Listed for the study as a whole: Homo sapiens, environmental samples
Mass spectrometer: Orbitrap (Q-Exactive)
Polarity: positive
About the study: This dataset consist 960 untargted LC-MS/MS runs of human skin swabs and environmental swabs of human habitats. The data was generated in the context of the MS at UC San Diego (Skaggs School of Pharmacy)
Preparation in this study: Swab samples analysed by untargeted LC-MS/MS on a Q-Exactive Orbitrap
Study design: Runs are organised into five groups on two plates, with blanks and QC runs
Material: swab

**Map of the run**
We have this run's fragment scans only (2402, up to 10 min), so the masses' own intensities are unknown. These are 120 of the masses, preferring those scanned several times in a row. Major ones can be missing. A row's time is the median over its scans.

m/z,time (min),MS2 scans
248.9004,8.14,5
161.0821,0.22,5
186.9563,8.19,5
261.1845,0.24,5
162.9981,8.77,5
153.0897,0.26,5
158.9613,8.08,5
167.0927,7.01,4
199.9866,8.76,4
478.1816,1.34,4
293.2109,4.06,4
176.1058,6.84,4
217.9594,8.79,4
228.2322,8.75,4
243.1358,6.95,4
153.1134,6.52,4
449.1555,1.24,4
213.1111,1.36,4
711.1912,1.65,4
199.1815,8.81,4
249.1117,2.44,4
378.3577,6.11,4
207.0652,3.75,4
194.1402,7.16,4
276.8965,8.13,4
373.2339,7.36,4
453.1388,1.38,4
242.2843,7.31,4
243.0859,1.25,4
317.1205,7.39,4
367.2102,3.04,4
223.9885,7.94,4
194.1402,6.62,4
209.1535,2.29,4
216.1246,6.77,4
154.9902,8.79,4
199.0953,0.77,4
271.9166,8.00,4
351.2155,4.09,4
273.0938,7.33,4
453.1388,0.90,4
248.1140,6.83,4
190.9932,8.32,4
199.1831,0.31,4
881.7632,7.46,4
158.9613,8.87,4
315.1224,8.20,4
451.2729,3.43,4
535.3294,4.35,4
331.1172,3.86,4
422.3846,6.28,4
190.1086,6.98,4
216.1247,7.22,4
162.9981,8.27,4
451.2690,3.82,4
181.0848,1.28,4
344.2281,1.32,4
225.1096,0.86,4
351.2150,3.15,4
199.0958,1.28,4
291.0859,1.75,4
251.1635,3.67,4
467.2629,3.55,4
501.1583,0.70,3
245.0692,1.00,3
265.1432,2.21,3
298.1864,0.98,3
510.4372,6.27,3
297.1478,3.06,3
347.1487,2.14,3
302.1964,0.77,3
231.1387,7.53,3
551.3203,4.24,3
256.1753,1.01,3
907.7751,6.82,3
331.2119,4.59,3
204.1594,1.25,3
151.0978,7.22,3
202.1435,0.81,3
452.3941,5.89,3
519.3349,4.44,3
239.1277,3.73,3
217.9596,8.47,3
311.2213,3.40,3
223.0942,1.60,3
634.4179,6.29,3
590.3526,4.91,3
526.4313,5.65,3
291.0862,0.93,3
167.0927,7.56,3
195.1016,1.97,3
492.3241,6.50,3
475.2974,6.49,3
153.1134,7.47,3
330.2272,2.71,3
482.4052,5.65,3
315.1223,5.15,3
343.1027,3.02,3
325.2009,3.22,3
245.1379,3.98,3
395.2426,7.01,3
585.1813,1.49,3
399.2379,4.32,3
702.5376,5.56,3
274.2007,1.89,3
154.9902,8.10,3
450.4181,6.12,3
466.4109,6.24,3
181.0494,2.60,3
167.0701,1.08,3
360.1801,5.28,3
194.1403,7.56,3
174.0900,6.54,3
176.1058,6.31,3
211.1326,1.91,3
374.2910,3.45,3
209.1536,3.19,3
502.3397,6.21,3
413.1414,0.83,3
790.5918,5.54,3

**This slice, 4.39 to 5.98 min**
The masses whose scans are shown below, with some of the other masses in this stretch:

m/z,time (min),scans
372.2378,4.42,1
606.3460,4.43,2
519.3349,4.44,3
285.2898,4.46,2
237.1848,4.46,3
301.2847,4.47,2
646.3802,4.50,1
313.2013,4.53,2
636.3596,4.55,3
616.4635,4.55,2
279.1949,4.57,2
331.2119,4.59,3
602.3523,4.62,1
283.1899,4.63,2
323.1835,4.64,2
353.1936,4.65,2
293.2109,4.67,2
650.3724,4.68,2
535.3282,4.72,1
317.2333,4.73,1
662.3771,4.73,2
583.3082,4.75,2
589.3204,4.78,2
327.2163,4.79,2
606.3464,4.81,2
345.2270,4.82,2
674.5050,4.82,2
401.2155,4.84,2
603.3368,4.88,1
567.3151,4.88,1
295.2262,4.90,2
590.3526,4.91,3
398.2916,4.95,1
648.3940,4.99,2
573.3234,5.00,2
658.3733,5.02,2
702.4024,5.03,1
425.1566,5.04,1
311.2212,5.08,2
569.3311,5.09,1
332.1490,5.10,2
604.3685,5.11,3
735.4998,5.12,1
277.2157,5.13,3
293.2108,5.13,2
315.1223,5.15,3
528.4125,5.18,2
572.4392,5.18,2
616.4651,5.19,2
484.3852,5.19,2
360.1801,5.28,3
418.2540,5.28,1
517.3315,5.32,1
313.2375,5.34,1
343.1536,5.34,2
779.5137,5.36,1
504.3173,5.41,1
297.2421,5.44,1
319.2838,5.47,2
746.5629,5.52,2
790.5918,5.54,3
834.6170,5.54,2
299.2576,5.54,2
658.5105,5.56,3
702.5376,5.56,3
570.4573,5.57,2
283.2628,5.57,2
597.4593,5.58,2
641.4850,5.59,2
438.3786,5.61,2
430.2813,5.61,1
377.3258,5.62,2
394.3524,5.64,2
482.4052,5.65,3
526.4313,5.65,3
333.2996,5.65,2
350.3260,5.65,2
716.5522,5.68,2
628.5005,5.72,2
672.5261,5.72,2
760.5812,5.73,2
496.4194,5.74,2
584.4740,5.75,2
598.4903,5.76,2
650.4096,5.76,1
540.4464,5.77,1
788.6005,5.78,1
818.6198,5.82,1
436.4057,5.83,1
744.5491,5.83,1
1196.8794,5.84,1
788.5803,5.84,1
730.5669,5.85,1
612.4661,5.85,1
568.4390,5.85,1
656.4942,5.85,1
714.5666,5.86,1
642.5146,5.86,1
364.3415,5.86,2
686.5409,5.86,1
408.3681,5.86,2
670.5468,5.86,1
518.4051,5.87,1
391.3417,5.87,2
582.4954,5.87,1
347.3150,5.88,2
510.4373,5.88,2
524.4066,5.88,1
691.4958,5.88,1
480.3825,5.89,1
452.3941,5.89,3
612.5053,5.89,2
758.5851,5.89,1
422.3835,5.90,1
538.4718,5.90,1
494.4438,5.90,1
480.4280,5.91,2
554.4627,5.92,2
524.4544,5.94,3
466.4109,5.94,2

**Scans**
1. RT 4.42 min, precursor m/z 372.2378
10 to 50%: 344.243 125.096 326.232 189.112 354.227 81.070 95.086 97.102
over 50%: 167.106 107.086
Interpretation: The ion is C19H34NO6+.
Assigned peaks: 344.243 C18H34NO5+; 326.232 C18H32NO4+; 189.112 C9H17O4+; 167.106 C10H15O2+; 107.086 C8H11+; 97.102 C7H13+; 95.086 C7H11+; 81.070 C6H9+

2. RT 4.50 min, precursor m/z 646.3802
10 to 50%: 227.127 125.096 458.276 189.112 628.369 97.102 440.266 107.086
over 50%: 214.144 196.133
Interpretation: Ion C32H56NO12+, likely [M+H]+ of C32H55NO12; structure open. Class: Glycerolipids.
Assigned peaks: 628.369 C32H54NO11+; 458.276 C23H40NO8+; 440.266 C23H38NO7+; 227.127 C12H19O4+; 214.144 C11H20NO3+; 196.133 C11H18NO2+; 189.112 C9H17O4+; 107.086 C8H11+; 97.102 C7H13+

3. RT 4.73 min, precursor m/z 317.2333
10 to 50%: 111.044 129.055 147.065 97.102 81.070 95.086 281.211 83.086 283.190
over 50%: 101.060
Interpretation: Ion C17H33O5+, likely [M+H]+ of C17H32O5; structure open.
Assigned peaks: 283.190 C16H27O4+; 281.211 C17H29O3+; 147.065 C6H11O4+; 129.055 C6H9O3+; 111.044 C6H7O2+; 101.060 C5H9O2+; 97.102 C7H13+; 95.086 C7H11+; 83.086 C6H11+; 81.070 C6H9+

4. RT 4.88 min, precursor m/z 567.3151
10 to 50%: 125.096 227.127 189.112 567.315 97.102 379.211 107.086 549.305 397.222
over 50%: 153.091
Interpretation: Ion formula probably C30H47O10+. This ion alone may not settle the call.
Assigned peaks: 567.315 C30H47O10+ precursor; 549.305 C30H45O9+; 397.222 C21H33O7+; 379.211 C21H31O6+; 227.127 C12H19O4+; 189.112 C9H17O4+; 153.091 C9H13O2+; 107.086 C8H11+; 97.102 C7H13+

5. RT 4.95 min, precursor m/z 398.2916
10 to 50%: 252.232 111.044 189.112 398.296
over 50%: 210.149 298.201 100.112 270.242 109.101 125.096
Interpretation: By mass alone: 111.044 C6H7O2+, 109.101 C8H13+, 100.112 C6H14N+. No formula scored well. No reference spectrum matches.

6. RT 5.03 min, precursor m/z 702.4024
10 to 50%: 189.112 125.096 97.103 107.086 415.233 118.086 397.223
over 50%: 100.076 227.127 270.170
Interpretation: By mass alone: 118.086 C5H12NO2+, 107.086 C8H11+, 100.076 C5H10NO+. No formula scored well. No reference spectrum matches.

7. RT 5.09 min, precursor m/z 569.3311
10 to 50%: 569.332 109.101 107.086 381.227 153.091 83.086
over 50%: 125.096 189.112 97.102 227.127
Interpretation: Level 4: C30H49O10+.
Assigned peaks: 569.332 C30H49O10+ precursor; 381.227 C21H33O6+; 227.127 C12H19O4+; 189.112 C9H17O4+; 153.091 C9H13O2+; 109.101 C8H13+; 107.086 C8H11+; 97.102 C7H13+; 83.086 C6H11+

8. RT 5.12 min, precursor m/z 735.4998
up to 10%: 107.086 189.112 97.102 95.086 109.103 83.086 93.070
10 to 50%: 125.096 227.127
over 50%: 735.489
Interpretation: By mass alone: 107.086 C8H11+, 97.102 C7H13+, 95.086 C7H11+, 93.070 C7H9+, 83.086 C6H11+. Tentative formulas, best first: C37H71N2O12+, score 0.42. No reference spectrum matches.

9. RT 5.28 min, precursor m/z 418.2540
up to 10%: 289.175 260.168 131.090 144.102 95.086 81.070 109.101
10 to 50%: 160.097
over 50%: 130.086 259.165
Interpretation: By mass alone: 160.097 C7H14NO3+, 144.102 C7H14NO2+, 130.086 C6H12NO2+, 95.086 C7H11+. Tentative formulas, best first: C19H36N3O7+, score 0.32. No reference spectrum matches.

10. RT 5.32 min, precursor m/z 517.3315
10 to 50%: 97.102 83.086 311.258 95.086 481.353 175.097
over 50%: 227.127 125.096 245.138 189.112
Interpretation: By mass alone: 97.102 C7H13+, 95.086 C7H11+, 83.086 C6H11+. No formula scored well. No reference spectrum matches.

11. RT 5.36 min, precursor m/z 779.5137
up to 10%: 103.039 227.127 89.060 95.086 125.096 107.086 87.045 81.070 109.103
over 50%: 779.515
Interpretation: By mass alone: 107.086 C8H11+, 103.039 C4H7O3+, 95.086 C7H11+, 89.060 C4H9O2+, 87.045 C4H7O2+, 81.070 C6H9+. No formula scored well. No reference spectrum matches.

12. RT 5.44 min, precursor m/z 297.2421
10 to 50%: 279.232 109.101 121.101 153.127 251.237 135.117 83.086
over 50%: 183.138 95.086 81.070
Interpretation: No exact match. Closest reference: FA 14:1 ([M+H-H2O]+ 209.1900), shifted by +88.0524 (+C4H8O2). That gives C18H33O3+. The scaffold is a hypothesis.
Assigned peaks: 279.232 C18H31O2+; 183.138 C11H19O2+; 153.127 C10H17O+; 135.117 C10H15+; 121.101 C9H13+; 109.101 C8H13+; 95.086 C7H11+; 83.086 C6H11+; 81.070 C6H9+

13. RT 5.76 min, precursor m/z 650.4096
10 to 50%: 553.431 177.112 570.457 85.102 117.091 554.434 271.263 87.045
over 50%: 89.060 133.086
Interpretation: By mass alone: 133.086 C6H13O3+, 117.091 C6H13O2+, 89.060 C4H9O2+, 87.045 C4H7O2+, 85.102 C6H13+. No formula scored well. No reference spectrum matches.

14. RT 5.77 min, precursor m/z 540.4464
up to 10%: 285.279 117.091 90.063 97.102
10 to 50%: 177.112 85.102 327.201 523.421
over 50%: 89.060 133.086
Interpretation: Tentatively CCCCCCCCCCCCCCOCCOCCOCCOCCOCCOCCOCCO or a related isomer (C28H58O8, [M+NH4]+). Class: Organooxygen compounds.
Assigned peaks: 523.421 C28H59O8+; 327.201 C14H31O8+; 285.279 C18H37O2+; 117.091 C6H13O2+; 97.102 C7H13+; 85.102 C6H13+

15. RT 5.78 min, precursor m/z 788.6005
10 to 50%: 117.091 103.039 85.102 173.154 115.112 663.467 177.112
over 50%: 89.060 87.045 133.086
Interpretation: By mass alone: 173.154 C10H21O2+, 133.086 C6H13O3+, 117.091 C6H13O2+, 115.112 C7H15O+, 103.039 C4H7O3+, 89.060 C4H9O2+, 87.045 C4H7O2+, 85.102 C6H13+. No formula scored well. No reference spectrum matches.

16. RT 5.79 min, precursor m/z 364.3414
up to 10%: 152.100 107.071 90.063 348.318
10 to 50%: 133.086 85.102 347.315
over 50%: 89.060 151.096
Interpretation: Tentatively 2-[2-(2-tetradecoxyethoxy)ethoxy]ethanol, CCCCCCCCCCCCCCOCCOCCOCCO or a related isomer (C20H42O4, [M+NH4]+). Class: Organooxygen compounds.
Assigned peaks: 347.315 C20H43O4+; 151.096 C6H15O4+; 107.071 C4H11O3+; 85.102 C6H13+

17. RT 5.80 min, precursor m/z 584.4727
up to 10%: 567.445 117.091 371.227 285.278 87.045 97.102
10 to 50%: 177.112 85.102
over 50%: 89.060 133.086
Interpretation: Tentatively CCCCCCCCCCCCCCOCCOCCOCCOCCOCCOCCOCCOCCO or a related isomer (C30H62O9, [M+NH4]+). Class: Organooxygen compounds.
Assigned peaks: 567.445 C30H63O9+; 371.227 C16H35O9+; 285.278 C18H37O2+; 177.112 C8H17O4+; 133.086 C6H13O3+; 117.091 C6H13O2+; 97.102 C7H13+; 89.060 C4H9O2+; 87.045 C4H7O2+; 85.102 C6H13+

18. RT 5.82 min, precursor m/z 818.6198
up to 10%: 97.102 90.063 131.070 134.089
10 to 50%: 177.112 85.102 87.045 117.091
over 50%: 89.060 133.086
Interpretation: Tentatively CCCCCCCCCCCCCCCOCCOCCOCCOCCOCCOCCOCCOCCOCCOCCOCCOCCOCCO or a related isomer (C41H84O14, [M+NH4]+).
Assigned peaks: 177.112 C8H17O4+; 133.086 C6H13O3+; 117.091 C6H13O2+; 97.102 C7H13+; 89.060 C4H9O2+; 87.045 C4H7O2+; 85.102 C6H13+

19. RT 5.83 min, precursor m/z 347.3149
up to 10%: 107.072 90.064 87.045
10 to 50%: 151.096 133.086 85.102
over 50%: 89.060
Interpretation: Elutes with scan 16, and together they fit one molecule, C20H42O4, as [M+NH4]+ there and [M+H]+ here. [M+H]+ of C20H42O4; probably 2-[2-(2-tetradecoxyethoxy)ethoxy]ethanol, CCCCCCCCCCCCCCOCCOCCOCCO or a near isomer. Class: Organooxygen compounds.
Assigned peaks: 151.096 C6H15O4+; 85.102 C6H13+

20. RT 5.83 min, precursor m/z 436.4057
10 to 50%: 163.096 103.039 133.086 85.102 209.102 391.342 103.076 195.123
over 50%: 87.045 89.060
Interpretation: By mass alone: 163.096 C7H15O4+, 133.086 C6H13O3+, 103.076 C5H11O2+, 103.039 C4H7O3+, 89.060 C4H9O2+, 87.045 C4H7O2+, 85.102 C6H13+. No formula scored well. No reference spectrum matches.

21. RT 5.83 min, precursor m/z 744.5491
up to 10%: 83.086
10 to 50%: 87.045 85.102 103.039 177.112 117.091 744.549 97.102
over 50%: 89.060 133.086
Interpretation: By mass alone: 133.086 C6H13O3+, 117.091 C6H13O2+, 103.039 C4H7O3+, 97.102 C7H13+, 89.060 C4H9O2+, 87.045 C4H7O2+, 85.102 C6H13+, 83.086 C6H11+. No formula scored well. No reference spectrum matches.

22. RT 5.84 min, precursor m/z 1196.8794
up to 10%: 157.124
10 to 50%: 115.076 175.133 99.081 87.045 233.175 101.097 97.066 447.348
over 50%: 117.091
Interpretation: [M+NH4]+ of C60H122O21; best candidate, uncertain: CC(O)COC(C)COC(C)COC(C)COC(C)COC(C)COC(C)COC(C)COC(C)COC(C)COC(C)COC(C)COC(C)COC(C)COC(C)COC(C)COC(C)COC(C)COC(C)COC(C)CO.
Chance of each structure for C60H122O21 [M+NH4]+: CC(O)COC(C)COC(C)COC(C)COC(C)COC(C)COC(C)COC(C)COC(C)COC(C)COC(C)COC(C)COC(C)COC(C)COC(C)COC(C)COC(C)COC(C)COC(C)COC(C)CO: 0.66; not listed: 0.34
Assigned peaks: 447.348 C28H47O4+; 233.175 C12H25O4+; 175.133 C9H19O3+; 117.091 C6H13O2+; 115.076 C6H11O2+; 101.097 C6H13O+; 99.081 C6H11O+; 87.045 C4H7O2+

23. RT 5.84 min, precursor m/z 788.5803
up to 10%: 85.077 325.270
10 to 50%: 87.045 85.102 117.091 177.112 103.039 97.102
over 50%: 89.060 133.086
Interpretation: Ion formula probably C40H83O14+. The selected precursor is its M+1 isotope peak.

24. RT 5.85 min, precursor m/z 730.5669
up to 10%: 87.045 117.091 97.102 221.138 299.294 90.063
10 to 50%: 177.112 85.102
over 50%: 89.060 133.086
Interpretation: Tentatively CCCCCCCCCCCCCCCOCCOCCOCCOCCOCCOCCOCCOCCOCCOCCOCCO or a related isomer (C37H76O12, [M+NH4]+). Class: Organooxygen compounds.
Chance of each structure for C37H76O12 [M+NH4]+: CCCCCCCCCCCCCCCOCCOCCOCCOCCOCCOCCOCCOCCOCCOCCOCCO: 0.41; not listed: 0.59
Assigned peaks: 299.294 C19H39O2+; 221.138 C10H21O5+; 177.112 C8H17O4+; 133.086 C6H13O3+; 117.091 C6H13O2+; 97.102 C7H13+; 89.060 C4H9O2+; 87.045 C4H7O2+; 85.102 C6H13+

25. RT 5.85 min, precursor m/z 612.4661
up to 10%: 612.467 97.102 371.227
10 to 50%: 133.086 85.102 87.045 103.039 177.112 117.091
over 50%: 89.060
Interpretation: Ion C31H66NO10+, likely [M+NH4]+ of C31H62O10; structure open.
Chance of each structure for C31H62O10 [M+NH4]+: CCCCCCCCCCCCCOCCOCCOCCOCCOCCOCCOCCOCCC(=O)OC: 0.10; CCCCCCCCCCCCCCCOCCOCCOCCOCCOCCOCCOCCOCC(=O)O: 0.05; not listed: 0.85
Assigned peaks: 612.467 C31H66NO10+ precursor; 371.227 C16H35O9+; 177.112 C8H17O4+; 133.086 C6H13O3+; 117.091 C6H13O2+; 103.039 C4H7O3+; 97.102 C7H13+; 89.060 C4H9O2+; 87.045 C4H7O2+; 85.102 C6H13+

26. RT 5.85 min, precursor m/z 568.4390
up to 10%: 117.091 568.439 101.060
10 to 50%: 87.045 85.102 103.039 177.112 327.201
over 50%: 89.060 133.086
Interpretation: Ion C29H62NO9+, likely [M+NH4]+ of C29H58O9; structure open.
Assigned peaks: 568.439 C29H62NO9+ precursor; 327.201 C14H31O8+; 177.112 C8H17O4+; 133.086 C6H13O3+; 117.091 C6H13O2+; 103.039 C4H7O3+; 101.060 C5H9O2+; 89.060 C4H9O2+; 87.045 C4H7O2+; 85.102 C6H13+

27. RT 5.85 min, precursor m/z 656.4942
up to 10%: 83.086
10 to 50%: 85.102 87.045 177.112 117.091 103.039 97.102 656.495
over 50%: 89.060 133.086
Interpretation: Ion C33H70NO11+, likely [M+NH4]+ of C33H66O11; structure open.
Chance of each structure for C33H66O11 [M+NH4]+: CCCCCCCCCCCCCOCCOCCOCCOCCOCCOCCOCCOCCOCCC(=O)OC: 0.24; CCCCCCCCCCCCOCCOCCOCCOCCOCCOCCOCCOCCOCCC(=O)OCC: 0.22; CCCCCCCCCCCCCOCCOCCOCCOCCOCCOCCOCCOCCOCCOC(C)=O: 0.07; CCCCCCCCCCOCCOCCOCCOCCOCCOCCOCCOCCOCCC(=O)OC(C)(C)C: 0.04; not listed: 0.43
Assigned peaks: 656.495 C33H70NO11+ precursor; 177.112 C8H17O4+; 133.086 C6H13O3+; 117.091 C6H13O2+; 103.039 C4H7O3+; 97.102 C7H13+; 89.060 C4H9O2+; 87.045 C4H7O2+; 85.102 C6H13+; 83.086 C6H11+

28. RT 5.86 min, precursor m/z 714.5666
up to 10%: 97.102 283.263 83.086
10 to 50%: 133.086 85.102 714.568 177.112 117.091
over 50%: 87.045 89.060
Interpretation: By mass alone: 133.086 C6H13O3+, 117.091 C6H13O2+, 97.102 C7H13+, 89.060 C4H9O2+, 87.045 C4H7O2+, 85.102 C6H13+, 83.086 C6H11+. No formula scored well. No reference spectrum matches.

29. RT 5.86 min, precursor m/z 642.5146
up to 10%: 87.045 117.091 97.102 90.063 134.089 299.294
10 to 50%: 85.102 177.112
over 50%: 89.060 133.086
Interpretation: Tentatively CCCCCCCCCCCCCCCOCCOCCOCCOCCOCCOCCOCCOCCOCCO or a related isomer (C33H68O10, [M+NH4]+). Class: Organooxygen compounds.
Assigned peaks: 177.112 C8H17O4+; 133.086 C6H13O3+; 117.091 C6H13O2+; 97.102 C7H13+; 89.060 C4H9O2+; 87.045 C4H7O2+; 85.102 C6H13+

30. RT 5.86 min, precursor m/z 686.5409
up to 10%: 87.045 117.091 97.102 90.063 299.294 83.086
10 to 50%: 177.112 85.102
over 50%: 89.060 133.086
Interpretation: Tentatively CCCCCCCCCCCCCCCOCCOCCOCCOCCOCCOCCOCCOCCOCCOCCO or a related isomer (C35H72O11, [M+NH4]+). Class: Organooxygen compounds.
Assigned peaks: 299.294 C19H39O2+; 177.112 C8H17O4+; 133.086 C6H13O3+; 117.091 C6H13O2+; 97.102 C7H13+; 89.060 C4H9O2+; 87.045 C4H7O2+; 85.102 C6H13+; 83.086 C6H11+

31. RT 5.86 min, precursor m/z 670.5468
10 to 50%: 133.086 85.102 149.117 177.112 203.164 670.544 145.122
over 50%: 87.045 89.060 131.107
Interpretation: Tentatively CCCCCCCCCCCCCCOCC(C)OCC(C)OCC(C)OCCOCCOCCOCCOCCOCCO or a related isomer (C35H72O10, [M+NH4]+). Class: Organooxygen compounds. A better scan would help confirm this.
Assigned peaks: 670.544 C35H76NO10+ precursor; 203.164 C11H23O3+; 149.117 C7H17O3+; 145.122 C8H17O2+; 131.107 C7H15O2+; 87.045 C4H7O2+; 85.102 C6H13+

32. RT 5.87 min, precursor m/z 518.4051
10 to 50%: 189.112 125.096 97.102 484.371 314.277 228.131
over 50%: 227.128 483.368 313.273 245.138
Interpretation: Ion formula probably C28H56NO7+.
Assigned peaks: 483.368 C28H51O6+; 313.273 C19H37O3+; 245.138 C12H21O5+; 227.128 C12H19O4+; 189.112 C9H17O4+; 97.102 C7H13+

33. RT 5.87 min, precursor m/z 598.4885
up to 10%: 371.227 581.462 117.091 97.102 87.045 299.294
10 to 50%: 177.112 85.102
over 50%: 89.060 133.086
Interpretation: Tentatively CCCCCCCCCCCCCCCOCCOCCOCCOCCOCCOCCOCCOCCO or a related isomer (C31H64O9, [M+NH4]+). Class: Organooxygen compounds.
Assigned peaks: 581.462 C31H65O9+; 371.227 C16H35O9+; 299.294 C19H39O2+; 117.091 C6H13O2+; 97.102 C7H13+; 87.045 C4H7O2+; 85.102 C6H13+

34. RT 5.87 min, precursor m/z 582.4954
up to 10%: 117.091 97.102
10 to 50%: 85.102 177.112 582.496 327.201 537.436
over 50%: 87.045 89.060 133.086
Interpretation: Ion C31H68NO8+, likely [M+NH4]+ of C31H64O8; structure open.
Chance of each structure for C31H64O8 [M+NH4]+: CCCCCCCCCCCCCCCCCOCCOCCOCCOCCOCCOCCOCCO: 0.46; not listed: 0.54
Assigned peaks: 582.496 C31H68NO8+ precursor; 537.436 C29H61O8+; 327.201 C14H31O8+; 117.091 C6H13O2+; 97.102 C7H13+; 87.045 C4H7O2+; 85.102 C6H13+

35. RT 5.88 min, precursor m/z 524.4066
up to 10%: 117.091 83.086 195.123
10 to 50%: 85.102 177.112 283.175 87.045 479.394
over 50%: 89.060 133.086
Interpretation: By mass alone: 133.086 C6H13O3+, 117.091 C6H13O2+, 89.060 C4H9O2+, 87.045 C4H7O2+, 85.102 C6H13+, 83.086 C6H11+. Tentative formulas, best first: C27H59NO6P+, score 0.48. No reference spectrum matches.

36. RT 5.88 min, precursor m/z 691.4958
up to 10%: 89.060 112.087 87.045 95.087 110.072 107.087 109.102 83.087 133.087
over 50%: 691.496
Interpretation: Appears at about the same time as scan 30, and together they fit one molecule, C35H72O11, as [M+NH4]+ there and [M+Na]+ here. The ion is then C35H72NaO11+.

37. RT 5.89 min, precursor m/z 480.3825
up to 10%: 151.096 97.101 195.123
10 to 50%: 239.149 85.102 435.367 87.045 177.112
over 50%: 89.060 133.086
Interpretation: By mass alone: 151.096 C6H15O4+, 133.086 C6H13O3+, 97.101 C7H13+, 89.060 C4H9O2+, 87.045 C4H7O2+, 85.102 C6H13+. No formula scored well. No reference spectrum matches.

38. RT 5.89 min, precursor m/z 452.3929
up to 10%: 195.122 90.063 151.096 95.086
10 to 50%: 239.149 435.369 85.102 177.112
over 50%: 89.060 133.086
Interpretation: Tentatively CCCCCCCCCCCCCCOCCOCCOCCOCCOCCO or a related isomer (C24H50O6, [M+NH4]+). Class: Organooxygen compounds.
Assigned peaks: 435.369 C24H51O6+; 239.149 C10H23O6+; 195.122 C8H19O5+; 151.096 C6H15O4+; 95.086 C7H11+; 85.102 C6H13+

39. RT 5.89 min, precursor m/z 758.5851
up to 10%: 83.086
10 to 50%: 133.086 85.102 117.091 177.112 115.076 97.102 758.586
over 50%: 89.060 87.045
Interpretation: By mass alone: 133.086 C6H13O3+, 117.091 C6H13O2+, 115.076 C6H11O2+, 97.102 C7H13+, 89.060 C4H9O2+, 87.045 C4H7O2+, 85.102 C6H13+, 83.086 C6H11+. No formula scored well. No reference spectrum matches.

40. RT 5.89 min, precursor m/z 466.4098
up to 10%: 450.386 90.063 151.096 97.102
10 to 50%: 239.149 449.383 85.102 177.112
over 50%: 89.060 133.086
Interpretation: Tentatively CCCCCCCCCCCCCCCOCCOCCOCCOCCOCCO or a related isomer (C25H52O6, [M+NH4]+). Class: Organooxygen compounds.
Assigned peaks: 449.383 C25H53O6+; 239.149 C10H23O6+; 151.096 C6H15O4+; 97.102 C7H13+; 85.102 C6H13+

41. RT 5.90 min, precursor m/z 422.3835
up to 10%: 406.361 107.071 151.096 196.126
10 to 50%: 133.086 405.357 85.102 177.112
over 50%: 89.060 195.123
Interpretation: Tentatively 2-[2-[2-(2-pentadecoxyethoxy)ethoxy]ethoxy]ethanol, CCCCCCCCCCCCCCCOCCOCCOCCOCCO or a related isomer (C23H48O5, [M+NH4]+). Class: Organooxygen compounds.
Assigned peaks: 405.357 C23H49O5+; 195.123 C8H19O5+; 151.096 C6H15O4+; 107.071 C4H11O3+; 85.102 C6H13+

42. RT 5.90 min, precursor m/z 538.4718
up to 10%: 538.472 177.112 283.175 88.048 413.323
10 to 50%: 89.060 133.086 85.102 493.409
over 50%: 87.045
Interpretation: By mass alone: 133.086 C6H13O3+, 89.060 C4H9O2+, 87.045 C4H7O2+, 85.102 C6H13+. No formula scored well. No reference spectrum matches.

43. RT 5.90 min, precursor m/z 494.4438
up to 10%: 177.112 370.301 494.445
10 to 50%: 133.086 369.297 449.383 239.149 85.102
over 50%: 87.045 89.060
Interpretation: By mass alone: 133.086 C6H13O3+, 89.060 C4H9O2+, 87.045 C4H7O2+, 85.102 C6H13+. No formula scored well. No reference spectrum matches.

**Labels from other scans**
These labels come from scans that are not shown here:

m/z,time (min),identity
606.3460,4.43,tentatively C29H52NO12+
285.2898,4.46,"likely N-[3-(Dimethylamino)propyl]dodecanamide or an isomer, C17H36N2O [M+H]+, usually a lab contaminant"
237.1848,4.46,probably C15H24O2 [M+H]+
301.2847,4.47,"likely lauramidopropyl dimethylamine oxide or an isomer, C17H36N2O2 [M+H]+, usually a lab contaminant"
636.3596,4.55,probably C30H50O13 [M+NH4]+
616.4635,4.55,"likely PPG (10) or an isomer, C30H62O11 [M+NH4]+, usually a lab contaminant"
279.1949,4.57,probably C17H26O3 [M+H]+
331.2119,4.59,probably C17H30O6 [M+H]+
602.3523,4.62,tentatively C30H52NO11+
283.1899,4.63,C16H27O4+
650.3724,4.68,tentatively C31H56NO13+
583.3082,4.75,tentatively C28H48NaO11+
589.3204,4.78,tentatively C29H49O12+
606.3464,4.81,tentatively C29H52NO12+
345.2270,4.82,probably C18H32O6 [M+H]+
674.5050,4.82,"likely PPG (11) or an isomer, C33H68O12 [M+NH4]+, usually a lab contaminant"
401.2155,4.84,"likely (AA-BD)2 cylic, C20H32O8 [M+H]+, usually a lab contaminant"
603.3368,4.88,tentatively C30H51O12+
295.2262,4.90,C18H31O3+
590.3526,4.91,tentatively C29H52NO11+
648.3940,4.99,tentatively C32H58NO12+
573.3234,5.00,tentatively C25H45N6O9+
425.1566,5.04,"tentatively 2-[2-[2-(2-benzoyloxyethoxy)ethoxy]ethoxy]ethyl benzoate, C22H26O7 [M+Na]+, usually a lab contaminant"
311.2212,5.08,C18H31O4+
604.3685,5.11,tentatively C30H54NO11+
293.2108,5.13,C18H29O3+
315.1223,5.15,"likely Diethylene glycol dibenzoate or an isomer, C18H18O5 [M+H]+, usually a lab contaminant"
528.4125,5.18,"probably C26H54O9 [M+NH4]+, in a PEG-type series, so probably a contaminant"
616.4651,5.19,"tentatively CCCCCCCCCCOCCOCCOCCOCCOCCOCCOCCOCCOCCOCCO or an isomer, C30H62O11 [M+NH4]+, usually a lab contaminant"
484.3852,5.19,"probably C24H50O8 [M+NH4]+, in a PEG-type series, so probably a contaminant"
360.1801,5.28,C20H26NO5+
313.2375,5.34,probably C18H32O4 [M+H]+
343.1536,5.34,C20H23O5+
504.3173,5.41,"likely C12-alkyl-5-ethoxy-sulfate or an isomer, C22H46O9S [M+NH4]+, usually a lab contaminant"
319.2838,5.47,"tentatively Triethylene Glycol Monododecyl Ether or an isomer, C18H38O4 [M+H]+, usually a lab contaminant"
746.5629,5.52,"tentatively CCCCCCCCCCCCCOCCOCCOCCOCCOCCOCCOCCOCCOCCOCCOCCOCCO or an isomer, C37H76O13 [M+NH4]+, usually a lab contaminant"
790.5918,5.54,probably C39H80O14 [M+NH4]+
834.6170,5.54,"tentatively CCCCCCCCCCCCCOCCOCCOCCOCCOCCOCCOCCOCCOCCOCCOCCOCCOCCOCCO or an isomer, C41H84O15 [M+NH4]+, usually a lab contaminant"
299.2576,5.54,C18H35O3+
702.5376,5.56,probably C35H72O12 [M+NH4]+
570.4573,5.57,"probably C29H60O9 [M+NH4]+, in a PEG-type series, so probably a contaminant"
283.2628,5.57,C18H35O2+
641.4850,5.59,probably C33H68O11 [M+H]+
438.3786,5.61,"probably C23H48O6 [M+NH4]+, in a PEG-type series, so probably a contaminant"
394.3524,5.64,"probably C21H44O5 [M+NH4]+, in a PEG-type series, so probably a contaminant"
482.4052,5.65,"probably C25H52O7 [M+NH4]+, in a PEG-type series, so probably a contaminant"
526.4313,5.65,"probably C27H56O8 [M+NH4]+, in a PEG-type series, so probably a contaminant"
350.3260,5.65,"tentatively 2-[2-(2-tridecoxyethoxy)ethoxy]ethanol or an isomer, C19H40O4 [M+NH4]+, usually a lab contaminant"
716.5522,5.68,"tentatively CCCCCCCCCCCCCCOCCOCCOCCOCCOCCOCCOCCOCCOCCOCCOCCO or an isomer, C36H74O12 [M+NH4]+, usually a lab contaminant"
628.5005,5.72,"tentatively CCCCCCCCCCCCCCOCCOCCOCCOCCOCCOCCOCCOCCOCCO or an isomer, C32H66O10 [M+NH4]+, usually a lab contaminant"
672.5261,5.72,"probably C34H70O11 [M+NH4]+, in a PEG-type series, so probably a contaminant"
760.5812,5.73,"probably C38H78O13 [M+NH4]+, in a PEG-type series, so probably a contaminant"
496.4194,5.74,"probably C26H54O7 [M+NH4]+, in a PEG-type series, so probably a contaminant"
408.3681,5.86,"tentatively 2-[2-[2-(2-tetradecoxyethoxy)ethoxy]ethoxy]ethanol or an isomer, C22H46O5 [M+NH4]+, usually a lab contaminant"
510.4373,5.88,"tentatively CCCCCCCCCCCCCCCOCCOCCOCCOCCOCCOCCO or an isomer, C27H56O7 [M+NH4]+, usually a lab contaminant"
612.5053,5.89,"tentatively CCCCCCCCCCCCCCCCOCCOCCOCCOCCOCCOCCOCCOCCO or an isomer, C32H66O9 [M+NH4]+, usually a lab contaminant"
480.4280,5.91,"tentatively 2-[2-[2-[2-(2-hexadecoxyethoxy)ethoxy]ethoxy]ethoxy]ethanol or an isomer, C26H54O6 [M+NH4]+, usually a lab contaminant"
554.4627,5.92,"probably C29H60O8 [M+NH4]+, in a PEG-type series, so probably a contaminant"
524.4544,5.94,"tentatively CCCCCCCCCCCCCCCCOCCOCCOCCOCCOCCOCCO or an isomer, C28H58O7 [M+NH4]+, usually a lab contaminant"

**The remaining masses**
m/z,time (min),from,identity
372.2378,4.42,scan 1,C19H34NO6+
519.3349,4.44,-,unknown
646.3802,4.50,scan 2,probably C32H55NO12 [M+H]+
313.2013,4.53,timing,probably [M+H-H2O]+ of the molecule that gives 331.2119 (C17H30O6)
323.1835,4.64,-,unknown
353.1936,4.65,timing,probably [M+Na]+ of the molecule that gives 331.2119 (C17H30O6)
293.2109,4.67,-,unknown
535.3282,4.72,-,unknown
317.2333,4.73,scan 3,probably C17H32O5 [M+H]+
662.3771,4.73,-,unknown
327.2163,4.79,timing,probably [M+H-H2O]+ of the molecule that gives 345.2270 (C18H32O6)
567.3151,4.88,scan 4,tentatively C30H47O10+
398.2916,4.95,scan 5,unknown
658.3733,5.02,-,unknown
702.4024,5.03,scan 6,unknown
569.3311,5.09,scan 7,C30H49O10+
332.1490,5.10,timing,"probably [M+NH4]+ of the molecule that gives 315.1223 (likely Diethylene glycol dibenzoate or an isomer), usually a lab contaminant"
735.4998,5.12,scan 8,unknown
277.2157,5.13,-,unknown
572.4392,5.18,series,"likely an ethoxylated polymer, in a series with steps of C2H4O"
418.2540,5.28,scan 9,unknown
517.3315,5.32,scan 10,unknown
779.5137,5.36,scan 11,unknown
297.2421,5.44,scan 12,C18H33O3+
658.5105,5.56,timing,probably [M+NH4]+ of the molecule that gives 641.4850 (C33H68O11)
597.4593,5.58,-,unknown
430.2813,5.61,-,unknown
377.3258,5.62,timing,"probably [M+H]+ of the molecule that gives 394.3524 (C21H44O5), in a PEG-type series, so probably a contaminant"
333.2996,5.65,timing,"probably [M+H]+ of the molecule that gives 350.3260 (tentatively 2-[2-(2-tridecoxyethoxy)ethoxy]ethanol or an isomer), usually a lab contaminant"
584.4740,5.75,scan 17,"tentatively CCCCCCCCCCCCCCOCCOCCOCCOCCOCCOCCOCCOCCO or an isomer, C30H62O9 [M+NH4]+, usually a lab contaminant"
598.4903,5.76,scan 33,"tentatively CCCCCCCCCCCCCCCOCCOCCOCCOCCOCCOCCOCCOCCO or an isomer, C31H64O9 [M+NH4]+, usually a lab contaminant"
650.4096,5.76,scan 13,unknown
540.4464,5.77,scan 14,"tentatively CCCCCCCCCCCCCCOCCOCCOCCOCCOCCOCCOCCO or an isomer, C28H58O8 [M+NH4]+, usually a lab contaminant"
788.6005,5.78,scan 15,unknown
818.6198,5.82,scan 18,"tentatively CCCCCCCCCCCCCCCOCCOCCOCCOCCOCCOCCOCCOCCOCCOCCOCCOCCOCCO or an isomer, C41H84O14 [M+NH4]+, usually a lab contaminant"
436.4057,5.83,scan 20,unknown
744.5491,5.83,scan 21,unknown
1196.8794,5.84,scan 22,"tentatively CC(O)COC(C)COC(C)COC(C)COC(C)COC(C)COC(C)COC(C)COC(C)COC(C)COC(C)COC(C)COC(C)COC(C)COC(C)COC(C)COC(C)COC(C)COC(C)COC(C)CO, C60H122O21 [M+NH4]+, usually a lab contaminant"
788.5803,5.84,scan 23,perhaps an isotope peak of C40H83O14+
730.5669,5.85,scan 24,"tentatively CCCCCCCCCCCCCCCOCCOCCOCCOCCOCCOCCOCCOCCOCCOCCOCCO or an isomer, C37H76O12 [M+NH4]+, usually a lab contaminant"
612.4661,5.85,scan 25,probably C31H62O10 [M+NH4]+
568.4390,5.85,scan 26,probably C29H58O9 [M+NH4]+
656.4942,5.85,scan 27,probably C33H66O11 [M+NH4]+
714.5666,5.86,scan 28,unknown
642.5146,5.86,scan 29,"tentatively CCCCCCCCCCCCCCCOCCOCCOCCOCCOCCOCCOCCOCCOCCO or an isomer, C33H68O10 [M+NH4]+, usually a lab contaminant"
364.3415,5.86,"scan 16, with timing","probably [M+NH4]+ of the molecule that gives 347.3150 (likely 2-[2-(2-tetradecoxyethoxy)ethoxy]ethanol or an isomer), usually a lab contaminant"
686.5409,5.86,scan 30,"tentatively CCCCCCCCCCCCCCCOCCOCCOCCOCCOCCOCCOCCOCCOCCOCCO or an isomer, C35H72O11 [M+NH4]+, usually a lab contaminant"
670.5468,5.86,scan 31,"tentatively CCCCCCCCCCCCCCOCC(C)OCC(C)OCC(C)OCCOCCOCCOCCOCCOCCO or an isomer, C35H72O10 [M+NH4]+, usually a lab contaminant"
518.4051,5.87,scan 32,tentatively C28H56NO7+
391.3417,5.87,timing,"probably [M+H]+ of the molecule that gives 408.3681 (C22H46O5), usually a lab contaminant"
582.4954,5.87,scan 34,probably C31H64O8 [M+NH4]+
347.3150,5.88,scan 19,"likely 2-[2-(2-tetradecoxyethoxy)ethoxy]ethanol or an isomer, C20H42O4 [M+H]+, usually a lab contaminant"
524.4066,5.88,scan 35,unknown
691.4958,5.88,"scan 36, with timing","probably [M+Na]+ of the molecule that gives 686.5409 (C35H72O11), usually a lab contaminant"
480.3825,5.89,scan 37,unknown
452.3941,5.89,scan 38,"tentatively CCCCCCCCCCCCCCOCCOCCOCCOCCOCCO or an isomer, C24H50O6 [M+NH4]+, usually a lab contaminant"
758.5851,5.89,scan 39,unknown
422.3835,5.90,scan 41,"tentatively 2-[2-[2-(2-pentadecoxyethoxy)ethoxy]ethoxy]ethanol or an isomer, C23H48O5 [M+NH4]+, usually a lab contaminant"
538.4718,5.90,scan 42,unknown
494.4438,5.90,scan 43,unknown
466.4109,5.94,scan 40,"tentatively CCCCCCCCCCCCCCCOCCOCCOCCOCCOCCO or an isomer, C25H52O6 [M+NH4]+, usually a lab contaminant"

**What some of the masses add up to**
- At 4.59 min, 3 masses probably come from one molecule, C17H30O6: 331.2119 [M+H]+, 353.1936 [M+Na]+ and 313.2013 [M+H-H2O]+.
- At 4.82 min, 2 masses probably come from one molecule, C18H32O6: 345.2270 [M+H]+ and 327.2163 [M+H-H2O]+.
- At 5.15 min, 2 masses probably come from one molecule, likely Diethylene glycol dibenzoate or an isomer (C18H18O5), usually a lab contaminant: 315.1223 [M+H]+ and 332.1490 [M+NH4]+.
- At 5.59 min, 2 masses probably come from one molecule, C33H68O11: 641.4850 [M+H]+ and 658.5105 [M+NH4]+.
- At 5.64 min, 2 masses probably come from one molecule, C21H44O5, in a PEG-type series, so probably a contaminant: 394.3524 [M+NH4]+ and 377.3258 [M+H]+.
- At 5.65 min, 2 masses probably come from one molecule, tentatively 2-[2-(2-tridecoxyethoxy)ethoxy]ethanol or an isomer (C19H40O4), usually a lab contaminant: 350.3260 [M+NH4]+ and 333.2996 [M+H]+.
- At 5.86 min, 2 masses probably come from one molecule, tentatively CCCCCCCCCCCCCCCOCCOCCOCCOCCOCCOCCOCCOCCOCCOCCO or an isomer (C35H72O11), usually a lab contaminant: 686.5409 [M+NH4]+ and 691.4958 [M+Na]+.
- At 5.86 min, 2 masses probably come from one molecule, tentatively 2-[2-[2-(2-tetradecoxyethoxy)ethoxy]ethoxy]ethanol or an isomer (C22H46O5), usually a lab contaminant: 408.3681 [M+NH4]+ and 391.3417 [M+H]+.
- At 5.88 min, 2 masses probably come from one molecule, likely 2-[2-(2-tetradecoxyethoxy)ethoxy]ethanol or an isomer (C20H42O4), usually a lab contaminant: 347.3150 [M+H]+ and 364.3415 [M+NH4]+.